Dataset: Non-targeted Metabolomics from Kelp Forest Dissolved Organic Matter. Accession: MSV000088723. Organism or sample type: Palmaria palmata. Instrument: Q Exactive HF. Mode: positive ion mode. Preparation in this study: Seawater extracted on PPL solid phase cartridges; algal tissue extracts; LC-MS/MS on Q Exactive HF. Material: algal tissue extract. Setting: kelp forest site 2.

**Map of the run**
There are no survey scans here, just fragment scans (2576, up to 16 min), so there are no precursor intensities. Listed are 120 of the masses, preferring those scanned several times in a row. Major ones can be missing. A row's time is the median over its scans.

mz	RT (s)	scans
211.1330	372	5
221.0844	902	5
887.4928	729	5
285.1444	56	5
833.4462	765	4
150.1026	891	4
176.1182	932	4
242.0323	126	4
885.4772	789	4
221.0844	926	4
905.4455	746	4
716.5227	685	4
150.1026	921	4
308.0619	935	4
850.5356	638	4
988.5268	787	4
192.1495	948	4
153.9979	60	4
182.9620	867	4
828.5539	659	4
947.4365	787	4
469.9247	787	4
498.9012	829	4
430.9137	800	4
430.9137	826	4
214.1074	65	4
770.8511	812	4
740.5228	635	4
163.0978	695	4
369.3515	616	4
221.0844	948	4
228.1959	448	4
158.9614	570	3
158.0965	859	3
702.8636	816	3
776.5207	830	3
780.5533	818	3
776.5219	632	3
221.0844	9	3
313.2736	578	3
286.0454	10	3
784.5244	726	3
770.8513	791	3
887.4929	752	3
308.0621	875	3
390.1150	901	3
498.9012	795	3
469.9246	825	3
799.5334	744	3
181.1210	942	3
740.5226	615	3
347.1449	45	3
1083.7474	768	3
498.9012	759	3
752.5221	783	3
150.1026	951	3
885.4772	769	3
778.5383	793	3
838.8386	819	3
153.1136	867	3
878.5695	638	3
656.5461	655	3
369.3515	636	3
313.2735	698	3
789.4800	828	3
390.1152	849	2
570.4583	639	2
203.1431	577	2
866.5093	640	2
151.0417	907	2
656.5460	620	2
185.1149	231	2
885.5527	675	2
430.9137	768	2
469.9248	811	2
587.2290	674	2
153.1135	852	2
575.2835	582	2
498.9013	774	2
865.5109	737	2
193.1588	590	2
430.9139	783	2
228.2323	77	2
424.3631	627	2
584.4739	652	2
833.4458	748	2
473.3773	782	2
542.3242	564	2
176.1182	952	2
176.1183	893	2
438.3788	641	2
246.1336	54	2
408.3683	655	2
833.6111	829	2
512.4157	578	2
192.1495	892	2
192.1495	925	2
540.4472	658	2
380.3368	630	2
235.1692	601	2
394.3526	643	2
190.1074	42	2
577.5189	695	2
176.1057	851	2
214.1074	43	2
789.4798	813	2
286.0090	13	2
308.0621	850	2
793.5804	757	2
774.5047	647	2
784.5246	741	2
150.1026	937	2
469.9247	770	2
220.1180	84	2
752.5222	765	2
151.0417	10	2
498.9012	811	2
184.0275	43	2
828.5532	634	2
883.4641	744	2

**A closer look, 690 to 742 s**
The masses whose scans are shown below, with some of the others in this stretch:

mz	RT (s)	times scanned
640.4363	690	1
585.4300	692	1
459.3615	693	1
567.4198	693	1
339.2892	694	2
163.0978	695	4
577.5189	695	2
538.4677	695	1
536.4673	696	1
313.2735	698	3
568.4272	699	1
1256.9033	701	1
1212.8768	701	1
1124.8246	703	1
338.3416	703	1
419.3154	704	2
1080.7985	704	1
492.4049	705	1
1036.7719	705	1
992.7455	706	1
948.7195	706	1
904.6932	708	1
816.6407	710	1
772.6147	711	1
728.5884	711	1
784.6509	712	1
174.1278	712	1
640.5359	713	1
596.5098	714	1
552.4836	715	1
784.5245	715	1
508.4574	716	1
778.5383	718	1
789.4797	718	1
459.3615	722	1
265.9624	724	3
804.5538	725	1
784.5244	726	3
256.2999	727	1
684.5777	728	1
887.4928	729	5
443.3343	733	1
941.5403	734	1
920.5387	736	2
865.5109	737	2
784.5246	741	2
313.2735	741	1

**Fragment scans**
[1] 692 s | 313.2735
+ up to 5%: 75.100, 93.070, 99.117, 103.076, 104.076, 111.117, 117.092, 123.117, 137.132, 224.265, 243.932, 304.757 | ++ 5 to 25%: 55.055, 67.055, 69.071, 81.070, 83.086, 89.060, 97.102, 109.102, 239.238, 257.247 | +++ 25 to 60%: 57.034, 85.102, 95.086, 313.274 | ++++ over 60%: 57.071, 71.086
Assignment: Likely the lipid MG 16:0 (C19H38O4, [M+H-H2O]+).
Peak formulas, by exact mass:
  55.055 = C4H7+
  57.034 = C3H5O+
  57.071 = C4H9+
  67.055 = C5H7+
  69.071 = C5H9+
  71.086 = C5H11+
  81.070 = C6H9+
  83.086 = C6H11+
  85.102 = C6H13+
  95.086 = C7H11+
  97.102 = C7H13+
  109.102 = C8H13+
  123.117 = C9H15+ loss of C10H22O3
  239.238 = C16H31O+ loss of C3H6O2
  313.274 = precursor

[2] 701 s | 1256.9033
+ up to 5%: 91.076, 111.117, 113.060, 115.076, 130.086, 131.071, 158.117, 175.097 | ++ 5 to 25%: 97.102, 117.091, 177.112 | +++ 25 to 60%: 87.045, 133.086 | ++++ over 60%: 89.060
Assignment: Likely formula C62H126O23 ([M+NH4]+, ion C62H130NO23+).
Peak formulas, by exact mass:
  87.045 = C4H7O2+
  89.060 = C4H9O2+
  97.102 = C7H13+
  113.060 = C6H9O2+
  117.091 = C6H13O2+
  131.071 = C6H11O3+
  133.086 = C6H13O3+
  177.112 = C8H17O4+
Chance of each structure for C62H126O23 [M+NH4]+:
  CCCCCCCCCCCCCCCCCCOCCOCCOCCOCCOCCOCCOCCOCCOCCOCCOCCOCCOCCOCCOCCOCCOCCOCCOCCOCCOCCOCCO 41%
  something else 59%

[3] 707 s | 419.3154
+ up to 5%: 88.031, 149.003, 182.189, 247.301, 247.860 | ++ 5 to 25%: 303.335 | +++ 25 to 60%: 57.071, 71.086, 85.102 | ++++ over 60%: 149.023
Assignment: Likely formula C26H42O4 ([M+H]+, ion C26H43O4+).
Peak formulas, by exact mass:
  57.071 = C4H9+
  71.086 = C5H11+
  85.102 = C6H13+
  149.023 = C8H5O3+

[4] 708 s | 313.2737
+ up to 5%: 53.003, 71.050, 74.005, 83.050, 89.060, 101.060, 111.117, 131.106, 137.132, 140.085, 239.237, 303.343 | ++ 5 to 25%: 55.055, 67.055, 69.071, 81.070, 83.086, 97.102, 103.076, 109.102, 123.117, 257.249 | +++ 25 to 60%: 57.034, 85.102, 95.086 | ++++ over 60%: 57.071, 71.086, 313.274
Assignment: Likely the lipid MG 16:0 (C19H38O4, [M+H-H2O]+).
Peak formulas, by exact mass:
  55.055 = C4H7+
  57.034 = C3H5O+
  57.071 = C4H9+
  67.055 = C5H7+
  69.071 = C5H9+
  71.086 = C5H11+
  81.070 = C6H9+
  83.086 = C6H11+
  85.102 = C6H13+
  95.086 = C7H11+
  97.102 = C7H13+
  103.076 = C5H11O2+
  109.102 = C8H13+
  123.117 = C9H15+ loss of C10H22O3
  239.237 = C16H31O+ loss of C3H6O2
  257.249 = C16H33O2+ loss of C3H4O
  313.274 = precursor

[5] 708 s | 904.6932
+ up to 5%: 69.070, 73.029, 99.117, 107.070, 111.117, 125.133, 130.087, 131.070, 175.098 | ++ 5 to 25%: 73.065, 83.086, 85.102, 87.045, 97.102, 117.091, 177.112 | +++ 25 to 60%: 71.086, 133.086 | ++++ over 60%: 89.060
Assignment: Likely formula C46H94O15 ([M+NH4]+, ion C46H98NO15+). Class: Organooxygen compounds.
Peak formulas, by exact mass:
  69.070 = C5H9+
  71.086 = C5H11+
  73.065 = C4H9O+
  83.086 = C6H11+
  85.102 = C6H13+
  87.045 = C4H7O2+
  89.060 = C4H9O2+
  97.102 = C7H13+
  117.091 = C6H13O2+
  133.086 = C6H13O3+
  177.112 = C8H17O4+
Chance of each structure for C46H94O15 [M+NH4]+:
  CCCCCCCCCCCCCCCCCCOCCOCCOCCOCCOCCOCCOCCOCCOCCOCCOCCOCCOCCOCCO 49%
  something else 51%

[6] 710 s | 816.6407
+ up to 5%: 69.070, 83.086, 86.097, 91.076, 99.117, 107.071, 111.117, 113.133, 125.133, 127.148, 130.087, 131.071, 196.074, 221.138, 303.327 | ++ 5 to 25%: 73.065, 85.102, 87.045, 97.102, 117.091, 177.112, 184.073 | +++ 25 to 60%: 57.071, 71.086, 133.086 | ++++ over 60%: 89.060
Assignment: Likely formula C42H86O13 ([M+NH4]+, ion C42H90NO13+).
Peak formulas, by exact mass:
  57.071 = C4H9+
  69.070 = C5H9+
  71.086 = C5H11+
  73.065 = C4H9O+
  83.086 = C6H11+
  85.102 = C6H13+
  87.045 = C4H7O2+
  89.060 = C4H9O2+
  97.102 = C7H13+
  99.117 = C7H15+
  111.117 = C8H15+
  117.091 = C6H13O2+
  133.086 = C6H13O3+
  177.112 = C8H17O4+
Chance of each structure for C42H86O13 [M+NH4]+:
  CCCCCCCCCCCCCCCCCCOCCOCCOCCOCCOCCOCCOCCOCCOCCOCCOCCOCCO 49%
  something else 51%

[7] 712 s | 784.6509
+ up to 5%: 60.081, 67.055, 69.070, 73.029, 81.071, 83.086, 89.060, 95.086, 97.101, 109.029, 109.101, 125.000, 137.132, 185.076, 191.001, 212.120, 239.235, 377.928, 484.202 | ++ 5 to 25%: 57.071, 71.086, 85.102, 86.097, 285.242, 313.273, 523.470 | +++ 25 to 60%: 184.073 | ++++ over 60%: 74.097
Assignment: Small ions: 86.097 C5H12N+, 85.102 C6H13+, 74.097 C4H12N+, 71.086 C5H11+.

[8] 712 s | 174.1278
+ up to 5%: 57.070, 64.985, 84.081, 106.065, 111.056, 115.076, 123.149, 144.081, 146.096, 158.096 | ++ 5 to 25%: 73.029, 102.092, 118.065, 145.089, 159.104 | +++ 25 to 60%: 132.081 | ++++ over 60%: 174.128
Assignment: [M+H]+ of C12H15N; probably 2,2,4-Trimethyl-1,2-dihydroquinoline, CC1=CC(C)(C)Nc2ccccc21 or a near isomer. Class: Quinolines and derivatives.
Peak formulas, by exact mass:
  57.070 = C4H9+ loss of C8H7N
  84.081 = C5H10N+ loss of C7H6
  106.065 = C7H8N+ loss of C5H8
  118.065 = C8H8N+ loss of C4H8
  132.081 = C9H10N+ loss of C3H6
  144.081 = C10H10N+ loss of C2H6
  145.089 = C10H11N+•
  146.096 = C10H12N+ loss of C2H4
  158.096 = C11H12N+ loss of CH4
  159.104 = C11H13N+•
  174.128 = precursor
Chance of each structure for C12H15N [M+H]+:
  2,2,4-Trimethyl-1,2-dihydroquinoline, CC1=CC(C)(C)Nc2ccccc21 46%
  something else 54%

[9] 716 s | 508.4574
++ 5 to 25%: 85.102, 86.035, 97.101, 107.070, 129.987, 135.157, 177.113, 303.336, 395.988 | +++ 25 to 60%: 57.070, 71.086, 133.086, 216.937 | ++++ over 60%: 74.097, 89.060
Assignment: Composition C28H62NO6+; not identified further.
Peak formulas, by exact mass:
  57.070 = C4H9+
  71.086 = C5H11+
  85.102 = C6H13+
  97.101 = C7H13+
  107.070 = C4H11O3+

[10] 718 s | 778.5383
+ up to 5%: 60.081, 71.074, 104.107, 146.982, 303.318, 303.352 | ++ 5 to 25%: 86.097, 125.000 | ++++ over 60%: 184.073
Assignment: Level 3: PC 36:6 | C44H76NO8P | [M+H]+.
Peak formulas, by exact mass:
  86.097 = C5H12N+
  125.000 = C2H6O4P+
  184.073 = C5H15NO4P+

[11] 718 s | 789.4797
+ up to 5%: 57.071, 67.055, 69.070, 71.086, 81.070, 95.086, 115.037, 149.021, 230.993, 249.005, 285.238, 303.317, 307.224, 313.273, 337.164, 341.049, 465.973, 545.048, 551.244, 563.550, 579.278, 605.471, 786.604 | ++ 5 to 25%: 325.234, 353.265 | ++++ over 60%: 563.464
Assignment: Tentatively the lipid SQDG 30:0 (C39H74O12S, [M+Na]+).

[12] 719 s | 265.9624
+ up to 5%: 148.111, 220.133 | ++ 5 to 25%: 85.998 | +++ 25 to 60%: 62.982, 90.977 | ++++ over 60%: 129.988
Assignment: Reads as inorganic or metal-containing ion.

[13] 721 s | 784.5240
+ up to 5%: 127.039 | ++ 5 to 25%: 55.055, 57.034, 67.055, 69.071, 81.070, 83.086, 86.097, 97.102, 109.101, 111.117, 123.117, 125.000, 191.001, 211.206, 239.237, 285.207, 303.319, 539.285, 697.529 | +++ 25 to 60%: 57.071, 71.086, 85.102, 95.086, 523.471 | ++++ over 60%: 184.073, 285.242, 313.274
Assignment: Precursor ion composition C39H78NO12S+; no structure assigned.
Peak formulas, by exact mass:
  55.055 = C4H7+
  57.034 = C3H5O+
  57.071 = C4H9+
  67.055 = C5H7+
  69.071 = C5H9+
  71.086 = C5H11+
  81.070 = C6H9+
  83.086 = C6H11+
  85.102 = C6H13+
  86.097 = C5H12N+
  95.086 = C7H11+
  97.102 = C7H13+
  109.101 = C8H13+
  111.117 = C8H15+
  123.117 = C9H15+
  127.039 = C6H7O3+
  191.001 = C6H7O5S+
  211.206 = C14H27O+
  239.237 = C16H31O+
  285.207 = C16H29O4+
  285.242 = C17H33O3+
  697.529 = C37H77O9S+ loss of C2HNO3

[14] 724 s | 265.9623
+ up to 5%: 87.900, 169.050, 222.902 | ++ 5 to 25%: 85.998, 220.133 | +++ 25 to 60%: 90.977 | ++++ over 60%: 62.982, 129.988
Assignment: Reads as inorganic or metal-containing ion.

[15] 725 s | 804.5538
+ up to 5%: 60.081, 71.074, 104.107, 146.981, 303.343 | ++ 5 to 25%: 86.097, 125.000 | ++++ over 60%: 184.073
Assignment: Lipid: PC 38:7 (C46H78NO8P, [M+H]+).
Peak formulas, by exact mass:
  60.081 = C3H10N+
  86.097 = C5H12N+
  125.000 = C2H6O4P+
  184.073 = C5H15NO4P+

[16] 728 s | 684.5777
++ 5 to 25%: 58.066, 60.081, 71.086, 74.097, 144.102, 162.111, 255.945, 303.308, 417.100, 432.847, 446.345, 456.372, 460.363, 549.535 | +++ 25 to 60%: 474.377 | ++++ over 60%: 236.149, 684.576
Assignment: Fragments are those of a DGTS or DGTA betaine lipid. Mass fits DGTS 30:0, C40H77NO7, as [M+H]+.
Peak formulas, by exact mass:
  58.066 = C3H8N+
  71.086 = C5H11+
  74.097 = C4H12N+
  144.102 = C7H14NO2+
  236.149 = C10H22NO5+
  684.576 = precursor

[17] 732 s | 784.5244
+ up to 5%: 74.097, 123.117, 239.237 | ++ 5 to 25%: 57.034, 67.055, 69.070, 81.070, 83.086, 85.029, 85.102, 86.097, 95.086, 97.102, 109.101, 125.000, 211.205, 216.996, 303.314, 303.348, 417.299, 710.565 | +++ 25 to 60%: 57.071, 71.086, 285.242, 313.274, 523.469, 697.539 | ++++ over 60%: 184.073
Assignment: Small ions: 109.101 C8H13+, 97.102 C7H13+, 95.086 C7H11+, 86.097 C5H12N+, 85.102 C6H13+, 85.029 C4H5O2+, 83.086 C6H11+, 81.070 C6H9+, 71.086 C5H11+, 69.070 C5H9+, 67.055 C5H7+, 57.071 C4H9+.

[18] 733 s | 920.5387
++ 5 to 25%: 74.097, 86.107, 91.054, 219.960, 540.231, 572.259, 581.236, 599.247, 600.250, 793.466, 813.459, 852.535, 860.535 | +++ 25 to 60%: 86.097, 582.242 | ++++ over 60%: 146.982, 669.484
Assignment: Small ions: 91.054 C7H7+, 86.097 C5H12N+, 74.097 C4H12N+. Possible markers: 86.097 (leucine or isoleucine immonium).

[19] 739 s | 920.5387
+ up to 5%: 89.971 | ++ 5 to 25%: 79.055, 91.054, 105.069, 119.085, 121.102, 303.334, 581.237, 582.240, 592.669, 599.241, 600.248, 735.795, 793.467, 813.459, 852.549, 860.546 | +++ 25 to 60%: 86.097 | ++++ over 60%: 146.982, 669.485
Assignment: Small ions: 121.102 C9H13+, 91.054 C7H7+, 86.097 C5H12N+, 79.055 C6H7+. Possible markers: 86.097 (leucine or isoleucine immonium).

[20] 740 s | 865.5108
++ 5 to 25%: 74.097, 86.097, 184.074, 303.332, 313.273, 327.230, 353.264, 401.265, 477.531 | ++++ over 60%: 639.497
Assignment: Small ions: 86.097 C5H12N+, 74.097 C4H12N+.

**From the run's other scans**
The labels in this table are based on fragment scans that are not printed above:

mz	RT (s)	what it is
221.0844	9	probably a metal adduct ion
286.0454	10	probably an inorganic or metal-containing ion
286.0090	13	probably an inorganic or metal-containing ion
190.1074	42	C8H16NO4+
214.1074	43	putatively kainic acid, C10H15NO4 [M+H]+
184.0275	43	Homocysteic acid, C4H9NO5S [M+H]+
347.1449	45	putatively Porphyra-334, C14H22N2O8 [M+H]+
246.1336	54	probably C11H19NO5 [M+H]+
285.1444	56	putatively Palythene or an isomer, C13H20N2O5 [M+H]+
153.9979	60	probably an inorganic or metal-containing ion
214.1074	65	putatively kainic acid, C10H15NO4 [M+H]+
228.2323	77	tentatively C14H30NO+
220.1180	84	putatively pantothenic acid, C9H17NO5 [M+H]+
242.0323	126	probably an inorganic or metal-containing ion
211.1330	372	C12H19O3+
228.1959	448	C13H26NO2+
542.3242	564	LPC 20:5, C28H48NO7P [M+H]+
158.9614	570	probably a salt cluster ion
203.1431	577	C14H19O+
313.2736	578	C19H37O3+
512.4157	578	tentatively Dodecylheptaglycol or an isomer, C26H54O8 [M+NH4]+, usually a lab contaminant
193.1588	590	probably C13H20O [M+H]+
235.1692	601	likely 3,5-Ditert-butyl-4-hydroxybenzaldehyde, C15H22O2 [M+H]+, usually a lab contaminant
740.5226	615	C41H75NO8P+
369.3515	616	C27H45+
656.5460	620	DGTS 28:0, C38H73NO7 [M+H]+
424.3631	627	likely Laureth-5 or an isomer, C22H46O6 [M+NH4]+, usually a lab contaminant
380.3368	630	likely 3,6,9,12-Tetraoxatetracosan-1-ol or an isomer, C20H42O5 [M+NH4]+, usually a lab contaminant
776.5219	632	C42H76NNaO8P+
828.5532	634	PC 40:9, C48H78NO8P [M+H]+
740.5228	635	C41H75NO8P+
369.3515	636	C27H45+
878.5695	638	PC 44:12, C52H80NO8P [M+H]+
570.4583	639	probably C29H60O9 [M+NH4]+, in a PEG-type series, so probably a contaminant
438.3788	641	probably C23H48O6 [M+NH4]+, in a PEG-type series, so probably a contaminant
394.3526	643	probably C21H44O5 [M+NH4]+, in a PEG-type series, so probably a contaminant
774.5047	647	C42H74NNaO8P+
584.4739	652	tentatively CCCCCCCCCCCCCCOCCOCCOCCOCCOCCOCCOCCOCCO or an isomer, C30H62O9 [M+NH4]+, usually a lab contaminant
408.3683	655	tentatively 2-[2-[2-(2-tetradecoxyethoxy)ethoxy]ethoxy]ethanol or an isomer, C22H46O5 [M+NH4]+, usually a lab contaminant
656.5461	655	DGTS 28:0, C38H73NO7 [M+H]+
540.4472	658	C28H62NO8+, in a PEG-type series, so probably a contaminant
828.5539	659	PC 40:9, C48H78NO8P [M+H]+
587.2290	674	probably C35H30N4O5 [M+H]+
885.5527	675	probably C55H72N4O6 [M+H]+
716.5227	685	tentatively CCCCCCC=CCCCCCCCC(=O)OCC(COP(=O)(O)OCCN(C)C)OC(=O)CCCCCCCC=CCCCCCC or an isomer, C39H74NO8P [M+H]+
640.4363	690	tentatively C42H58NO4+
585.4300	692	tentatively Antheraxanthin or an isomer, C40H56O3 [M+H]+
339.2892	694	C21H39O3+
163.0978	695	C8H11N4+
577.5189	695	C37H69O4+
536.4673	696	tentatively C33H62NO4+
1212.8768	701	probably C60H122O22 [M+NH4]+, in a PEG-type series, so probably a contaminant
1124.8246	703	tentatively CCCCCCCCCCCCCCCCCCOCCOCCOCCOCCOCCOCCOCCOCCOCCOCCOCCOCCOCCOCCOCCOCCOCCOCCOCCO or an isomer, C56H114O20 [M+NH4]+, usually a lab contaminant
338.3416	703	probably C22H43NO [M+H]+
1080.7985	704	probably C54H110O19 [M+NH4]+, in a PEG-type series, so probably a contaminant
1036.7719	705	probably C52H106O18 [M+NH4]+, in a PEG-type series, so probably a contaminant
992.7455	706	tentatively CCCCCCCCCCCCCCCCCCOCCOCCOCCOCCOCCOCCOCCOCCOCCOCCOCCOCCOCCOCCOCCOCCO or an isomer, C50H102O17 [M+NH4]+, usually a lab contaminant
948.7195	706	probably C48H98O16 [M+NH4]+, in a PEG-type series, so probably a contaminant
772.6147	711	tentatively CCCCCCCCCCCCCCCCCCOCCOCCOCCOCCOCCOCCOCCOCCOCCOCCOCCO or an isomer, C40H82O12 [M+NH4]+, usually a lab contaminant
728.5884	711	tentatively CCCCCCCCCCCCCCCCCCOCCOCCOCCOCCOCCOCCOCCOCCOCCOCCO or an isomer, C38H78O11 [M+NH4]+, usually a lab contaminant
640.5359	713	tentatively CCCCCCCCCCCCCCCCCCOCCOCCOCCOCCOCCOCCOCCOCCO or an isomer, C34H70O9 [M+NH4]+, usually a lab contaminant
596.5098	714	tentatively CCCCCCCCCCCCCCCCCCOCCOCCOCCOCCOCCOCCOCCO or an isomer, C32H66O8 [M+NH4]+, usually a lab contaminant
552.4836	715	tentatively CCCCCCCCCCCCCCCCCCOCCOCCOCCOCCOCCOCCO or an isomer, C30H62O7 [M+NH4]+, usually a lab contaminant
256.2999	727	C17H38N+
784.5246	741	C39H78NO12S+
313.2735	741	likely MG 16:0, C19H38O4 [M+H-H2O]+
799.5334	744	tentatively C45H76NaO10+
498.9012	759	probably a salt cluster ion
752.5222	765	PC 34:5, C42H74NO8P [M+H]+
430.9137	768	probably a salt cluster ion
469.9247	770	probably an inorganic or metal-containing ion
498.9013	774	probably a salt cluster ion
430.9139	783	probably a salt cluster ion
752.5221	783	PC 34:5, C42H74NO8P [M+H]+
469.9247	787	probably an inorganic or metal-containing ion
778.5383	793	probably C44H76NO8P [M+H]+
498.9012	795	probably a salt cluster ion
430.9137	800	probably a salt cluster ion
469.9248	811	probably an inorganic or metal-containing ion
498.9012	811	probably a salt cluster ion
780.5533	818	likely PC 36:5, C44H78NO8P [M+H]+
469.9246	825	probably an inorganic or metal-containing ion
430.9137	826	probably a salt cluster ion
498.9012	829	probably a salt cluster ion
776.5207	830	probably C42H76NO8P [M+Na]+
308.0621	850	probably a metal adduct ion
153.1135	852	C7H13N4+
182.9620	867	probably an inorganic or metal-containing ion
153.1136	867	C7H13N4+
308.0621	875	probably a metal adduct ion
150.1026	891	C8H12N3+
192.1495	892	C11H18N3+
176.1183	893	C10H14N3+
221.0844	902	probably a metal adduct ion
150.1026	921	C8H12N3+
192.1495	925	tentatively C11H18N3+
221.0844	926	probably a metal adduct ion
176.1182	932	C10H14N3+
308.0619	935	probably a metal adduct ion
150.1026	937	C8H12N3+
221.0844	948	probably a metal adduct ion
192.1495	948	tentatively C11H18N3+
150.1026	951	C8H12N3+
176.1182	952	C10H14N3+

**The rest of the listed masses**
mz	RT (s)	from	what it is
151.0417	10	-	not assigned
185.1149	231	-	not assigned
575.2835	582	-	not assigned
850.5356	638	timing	probably [M+Na]+ of the molecule that gives 828.5532 (PC 40:9)
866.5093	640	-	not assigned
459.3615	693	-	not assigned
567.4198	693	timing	probably [M+H-H2O]+ of the molecule that gives 585.4300 (tentatively Antheraxanthin or an isomer)
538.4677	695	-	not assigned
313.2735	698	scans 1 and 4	likely MG 16:0, C19H38O4 [M+H-H2O]+
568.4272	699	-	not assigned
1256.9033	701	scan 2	probably C62H126O23 [M+NH4]+, in a PEG-type series, so probably a contaminant
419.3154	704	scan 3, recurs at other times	probably C26H42O4 [M+H]+ (perhaps background, or a peak's tail)
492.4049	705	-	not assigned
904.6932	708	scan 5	probably C46H94O15 [M+NH4]+, in a PEG-type series, so probably a contaminant
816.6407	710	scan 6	probably C42H86O13 [M+NH4]+, in a PEG-type series, so probably a contaminant
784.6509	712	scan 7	not assigned
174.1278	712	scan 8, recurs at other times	likely 2,2,4-Trimethyl-1,2-dihydroquinoline or an isomer, C12H15N [M+H]+, usually a lab contaminant (perhaps background, or a peak's tail)
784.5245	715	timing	probably [M+NH4]+ of the molecule that gives 789.4797 (tentatively SQDG 30:0)
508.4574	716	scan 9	C28H62NO6+, in a PEG-type series, so probably a contaminant
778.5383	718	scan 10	PC 36:6, C44H76NO8P [M+H]+
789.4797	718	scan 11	tentatively SQDG 30:0, C39H74O12S [M+Na]+
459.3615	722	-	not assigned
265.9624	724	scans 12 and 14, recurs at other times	probably an inorganic or metal-containing ion (perhaps background, or a peak's tail)
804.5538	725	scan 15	PC 38:7, C46H78NO8P [M+H]+
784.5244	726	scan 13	C39H78NO12S+
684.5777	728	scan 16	DGTS 30:0, C40H77NO7 [M+H]+
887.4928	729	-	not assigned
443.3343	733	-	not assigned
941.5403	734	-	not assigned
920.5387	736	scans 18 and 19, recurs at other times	not assigned (perhaps background, or a peak's tail)
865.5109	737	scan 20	not assigned
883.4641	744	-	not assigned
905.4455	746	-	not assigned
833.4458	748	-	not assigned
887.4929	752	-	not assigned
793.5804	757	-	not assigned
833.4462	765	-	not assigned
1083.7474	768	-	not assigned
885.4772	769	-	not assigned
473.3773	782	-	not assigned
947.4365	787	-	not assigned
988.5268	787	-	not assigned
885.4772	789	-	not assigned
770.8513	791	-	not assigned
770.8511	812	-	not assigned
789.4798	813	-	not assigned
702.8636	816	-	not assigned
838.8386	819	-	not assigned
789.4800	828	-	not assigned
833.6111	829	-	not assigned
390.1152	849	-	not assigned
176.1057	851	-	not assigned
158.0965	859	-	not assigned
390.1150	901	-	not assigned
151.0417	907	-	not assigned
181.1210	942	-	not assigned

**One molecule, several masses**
- At 634 s, 2 masses probably come from one molecule, PC 40:9 (C48H78NO8P): 828.5532 [M+H]+ and 850.5356 [M+Na]+.
- At 692 s, 2 masses probably come from one molecule, tentatively Antheraxanthin or an isomer (C40H56O3): 585.4300 [M+H]+ and 567.4198 [M+H-H2O]+.
- At 718 s, 2 masses probably come from one molecule, tentatively SQDG 30:0 (C39H74O12S): 789.4797 [M+Na]+ and 784.5245 [M+NH4]+.